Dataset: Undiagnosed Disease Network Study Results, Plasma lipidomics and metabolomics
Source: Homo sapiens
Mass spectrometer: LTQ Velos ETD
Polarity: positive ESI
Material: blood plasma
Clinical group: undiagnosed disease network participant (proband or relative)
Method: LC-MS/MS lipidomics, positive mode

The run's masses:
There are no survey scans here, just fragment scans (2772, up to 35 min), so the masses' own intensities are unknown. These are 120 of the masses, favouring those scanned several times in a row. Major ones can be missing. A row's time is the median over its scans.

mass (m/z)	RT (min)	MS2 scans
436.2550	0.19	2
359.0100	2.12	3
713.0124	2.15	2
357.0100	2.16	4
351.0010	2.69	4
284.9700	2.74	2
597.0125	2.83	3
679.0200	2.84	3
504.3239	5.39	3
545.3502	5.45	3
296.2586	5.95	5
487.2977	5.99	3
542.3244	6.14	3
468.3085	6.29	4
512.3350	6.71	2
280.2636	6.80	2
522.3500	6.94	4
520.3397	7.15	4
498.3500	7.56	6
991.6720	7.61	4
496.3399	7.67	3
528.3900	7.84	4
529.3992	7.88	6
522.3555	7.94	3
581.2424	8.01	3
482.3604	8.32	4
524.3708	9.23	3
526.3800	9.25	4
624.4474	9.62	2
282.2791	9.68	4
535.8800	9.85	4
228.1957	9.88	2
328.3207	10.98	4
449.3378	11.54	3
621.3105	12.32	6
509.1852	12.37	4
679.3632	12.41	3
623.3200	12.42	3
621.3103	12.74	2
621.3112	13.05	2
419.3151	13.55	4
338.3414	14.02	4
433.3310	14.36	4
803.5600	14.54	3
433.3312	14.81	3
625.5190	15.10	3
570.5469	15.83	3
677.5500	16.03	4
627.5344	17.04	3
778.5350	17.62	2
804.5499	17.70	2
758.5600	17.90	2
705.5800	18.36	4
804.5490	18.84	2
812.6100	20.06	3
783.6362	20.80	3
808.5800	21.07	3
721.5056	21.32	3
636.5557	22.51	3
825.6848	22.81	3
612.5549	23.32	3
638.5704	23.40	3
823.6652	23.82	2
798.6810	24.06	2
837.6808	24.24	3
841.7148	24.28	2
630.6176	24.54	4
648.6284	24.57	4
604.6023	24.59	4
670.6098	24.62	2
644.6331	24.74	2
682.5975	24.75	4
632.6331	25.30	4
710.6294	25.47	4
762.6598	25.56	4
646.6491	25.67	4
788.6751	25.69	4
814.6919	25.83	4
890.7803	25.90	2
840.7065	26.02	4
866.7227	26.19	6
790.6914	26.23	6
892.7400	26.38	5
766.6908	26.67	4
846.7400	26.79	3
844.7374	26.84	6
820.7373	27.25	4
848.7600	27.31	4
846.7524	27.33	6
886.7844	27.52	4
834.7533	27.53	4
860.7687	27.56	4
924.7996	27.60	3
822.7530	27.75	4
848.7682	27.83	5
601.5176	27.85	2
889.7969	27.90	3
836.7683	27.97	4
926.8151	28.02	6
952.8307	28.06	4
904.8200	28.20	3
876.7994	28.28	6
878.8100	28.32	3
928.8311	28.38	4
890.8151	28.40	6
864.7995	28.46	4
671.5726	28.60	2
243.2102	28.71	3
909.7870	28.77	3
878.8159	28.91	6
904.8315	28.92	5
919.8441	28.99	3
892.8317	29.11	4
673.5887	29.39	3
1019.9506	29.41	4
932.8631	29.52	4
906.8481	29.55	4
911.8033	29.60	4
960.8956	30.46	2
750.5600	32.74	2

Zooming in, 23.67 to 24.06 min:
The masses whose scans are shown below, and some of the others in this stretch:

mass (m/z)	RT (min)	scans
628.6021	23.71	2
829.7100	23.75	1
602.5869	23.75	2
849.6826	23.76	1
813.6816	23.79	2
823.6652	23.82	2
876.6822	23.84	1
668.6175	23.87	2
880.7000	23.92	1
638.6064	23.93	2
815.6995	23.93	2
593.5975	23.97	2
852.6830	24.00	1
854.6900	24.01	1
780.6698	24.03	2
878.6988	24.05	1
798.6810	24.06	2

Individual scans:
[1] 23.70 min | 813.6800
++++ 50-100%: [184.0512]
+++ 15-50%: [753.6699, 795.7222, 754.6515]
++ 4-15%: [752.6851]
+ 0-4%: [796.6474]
Likely the lipid SM 42:2;O2 (C47H93N2O6P, [M+H]+).

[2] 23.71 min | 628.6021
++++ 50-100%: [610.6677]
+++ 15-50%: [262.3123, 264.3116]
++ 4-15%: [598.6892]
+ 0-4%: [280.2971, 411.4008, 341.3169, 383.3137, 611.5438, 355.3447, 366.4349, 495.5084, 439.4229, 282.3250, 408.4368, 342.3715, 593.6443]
Reads as inorganic or metal-containing ion. This scan alone may not settle the call.

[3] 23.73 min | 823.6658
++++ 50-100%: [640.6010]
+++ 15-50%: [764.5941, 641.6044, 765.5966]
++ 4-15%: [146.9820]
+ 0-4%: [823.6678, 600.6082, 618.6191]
C46H93N2NaO6P+; most likely C46H93N2O6P as [M+Na]+. No structure assigned.
Annotated peaks:
- m/z 146.9820 C2H5NaO4P+
- m/z 764.5941 C43H84NNaO6P+ (C3H9N lost)
- m/z 823.6678 C46H93N2NaO6P+ precursor

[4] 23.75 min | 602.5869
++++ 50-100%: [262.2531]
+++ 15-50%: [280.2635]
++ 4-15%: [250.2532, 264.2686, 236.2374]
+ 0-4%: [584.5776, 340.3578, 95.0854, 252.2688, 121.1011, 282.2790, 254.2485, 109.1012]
A weak lead: Cer 40:2;O2, C40H77NO3, [M+H-H2O]+.
Annotated peaks:
- m/z 236.2374 C16H30N+
- m/z 250.2532 C17H32N+
- m/z 262.2531 C18H32N+
- m/z 264.2686 C18H34N+
- m/z 280.2635 C18H34NO+

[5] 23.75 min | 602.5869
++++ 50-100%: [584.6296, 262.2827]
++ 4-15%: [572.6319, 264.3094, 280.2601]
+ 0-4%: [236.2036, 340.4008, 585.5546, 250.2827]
Ion formula C40H76NO2+; adduct and structure open. This scan alone may not settle the call. Much of the strong signal is not assigned to this ion.

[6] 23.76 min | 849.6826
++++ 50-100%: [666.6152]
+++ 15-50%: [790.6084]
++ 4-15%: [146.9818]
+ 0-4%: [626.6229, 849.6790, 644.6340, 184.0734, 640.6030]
Lipid SM 43:2;O2 (C48H95N2O6P, [M+Na]+); chains and positions are not fixed.
Annotated peaks:
- m/z 146.9818 C2H5NaO4P+
- m/z 790.6084 C45H86NNaO6P+ (C3H9N lost)
- m/z 849.6790 C48H95N2NaO6P+ precursor

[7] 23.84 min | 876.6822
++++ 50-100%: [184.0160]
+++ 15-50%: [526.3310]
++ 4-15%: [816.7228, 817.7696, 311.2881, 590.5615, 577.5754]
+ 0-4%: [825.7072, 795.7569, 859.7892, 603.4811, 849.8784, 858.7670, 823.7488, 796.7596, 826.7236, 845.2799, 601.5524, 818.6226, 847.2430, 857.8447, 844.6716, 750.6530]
Likely the lipid PC O-44:6 (C52H94NO7P, [M+H]+). This scan alone may not settle the call.
Annotated peaks:
- m/z 184.0160 C7H7NO3P+
- m/z 526.3310 C28H49NO6P+
- m/z 590.5615 C35H77NO3P+

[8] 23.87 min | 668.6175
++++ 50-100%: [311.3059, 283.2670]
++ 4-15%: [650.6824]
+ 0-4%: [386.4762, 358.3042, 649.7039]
Ion formula C41H82NO5+; adduct and structure open. This scan alone may not settle the call. Much of the strong signal is not assigned to this ion.

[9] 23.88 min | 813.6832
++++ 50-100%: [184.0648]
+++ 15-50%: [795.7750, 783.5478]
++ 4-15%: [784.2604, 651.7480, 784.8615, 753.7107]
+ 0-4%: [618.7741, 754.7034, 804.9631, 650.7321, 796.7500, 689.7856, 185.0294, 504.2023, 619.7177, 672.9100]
C47H94N2O6P+; most likely C47H93N2O6P as [M+H]+. No structure assigned. This scan alone may not settle the call.

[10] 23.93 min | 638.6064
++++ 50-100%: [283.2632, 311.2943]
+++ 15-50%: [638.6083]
Ion formula C40H80NO4+; adduct and structure open.
Annotated peaks:
- m/z 283.2632 C18H35O2+
- m/z 311.2943 C20H39O2+
- m/z 638.6083 C40H80NO4+ precursor

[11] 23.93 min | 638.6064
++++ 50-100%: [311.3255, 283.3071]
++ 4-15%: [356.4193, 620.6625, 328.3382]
Best ion formula, uncertain: C40H80NO4+. Much of the strong signal is not assigned to this ion.

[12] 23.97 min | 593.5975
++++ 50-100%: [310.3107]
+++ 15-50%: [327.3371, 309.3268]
[M+H]+ of C38H76N2O2; probably CCCCCCCCCCCCCCCCCC(=O)NCCNC(=O)CCCCCCCCCCCCCCCCC or a near isomer.
Annotated peaks:
- m/z 309.3268 C20H41N2+
- m/z 310.3107 C20H40NO+
- m/z 327.3371 C20H43N2O+

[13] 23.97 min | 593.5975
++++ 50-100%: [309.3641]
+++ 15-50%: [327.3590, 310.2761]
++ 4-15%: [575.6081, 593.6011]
Best ion formula, uncertain: C38H77N2O2+. This scan alone may not settle the call. Much of the strong signal is not assigned to this ion.

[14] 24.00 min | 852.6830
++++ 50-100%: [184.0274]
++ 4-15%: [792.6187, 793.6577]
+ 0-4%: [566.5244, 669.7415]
Best ion formula, uncertain: C50H95NO7P+. This scan alone may not settle the call.
Annotated peaks:
- m/z 184.0274 C8H9O3P+•

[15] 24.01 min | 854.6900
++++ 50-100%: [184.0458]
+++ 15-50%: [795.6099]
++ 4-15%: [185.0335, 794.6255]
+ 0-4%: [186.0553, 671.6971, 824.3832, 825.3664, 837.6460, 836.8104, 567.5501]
Best ion formula, uncertain: C50H95NO7P+. The selected precursor is its M+2 isotope peak.

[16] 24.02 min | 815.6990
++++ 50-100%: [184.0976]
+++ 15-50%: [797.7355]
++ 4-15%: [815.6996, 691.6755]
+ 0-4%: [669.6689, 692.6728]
A weak lead: SM 42:1;O2, C47H96N2O6P, [M]+.
Annotated peaks:
- m/z 184.0976 C9H14NO3+
- m/z 815.6996 C47H96N2O6P+ precursor

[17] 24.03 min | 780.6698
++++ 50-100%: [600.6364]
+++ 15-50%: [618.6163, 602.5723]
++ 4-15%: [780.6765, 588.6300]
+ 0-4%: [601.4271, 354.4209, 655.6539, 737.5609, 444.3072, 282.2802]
Ion formula C47H90NO7+; adduct and structure open. This scan alone may not settle the call.

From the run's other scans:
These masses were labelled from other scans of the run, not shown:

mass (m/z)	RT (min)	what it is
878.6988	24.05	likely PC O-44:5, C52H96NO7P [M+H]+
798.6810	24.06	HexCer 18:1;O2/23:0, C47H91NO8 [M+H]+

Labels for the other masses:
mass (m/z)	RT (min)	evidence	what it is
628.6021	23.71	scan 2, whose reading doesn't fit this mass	unknown
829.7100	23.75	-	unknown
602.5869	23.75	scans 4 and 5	tentatively Cer 40:2;O2, C40H77NO3 [M+H-H2O]+
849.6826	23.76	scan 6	SM 43:2;O2, C48H95N2O6P [M+Na]+
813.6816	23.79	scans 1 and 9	likely SM 42:2;O2, C47H93N2O6P [M+H]+
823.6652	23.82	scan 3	probably C46H93N2O6P [M+Na]+
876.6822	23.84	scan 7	likely PC O-44:6, C52H94NO7P [M+H]+
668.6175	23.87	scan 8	probably C41H82NO5+ (the spectrum may be mixed)
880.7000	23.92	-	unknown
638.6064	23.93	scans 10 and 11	C40H80NO4+
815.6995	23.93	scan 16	tentatively SM 42:1;O2, C47H96N2O6P [M]+
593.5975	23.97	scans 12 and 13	likely CCCCCCCCCCCCCCCCCC(=O)NCCNC(=O)CCCCCCCCCCCCCCCCC or an isomer, C38H76N2O2 [M+H]+, usually a lab contaminant
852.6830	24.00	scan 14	tentatively C50H95NO7P+
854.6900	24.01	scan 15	perhaps an isotope peak of C50H95NO7P+
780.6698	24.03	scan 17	probably C47H90NO7+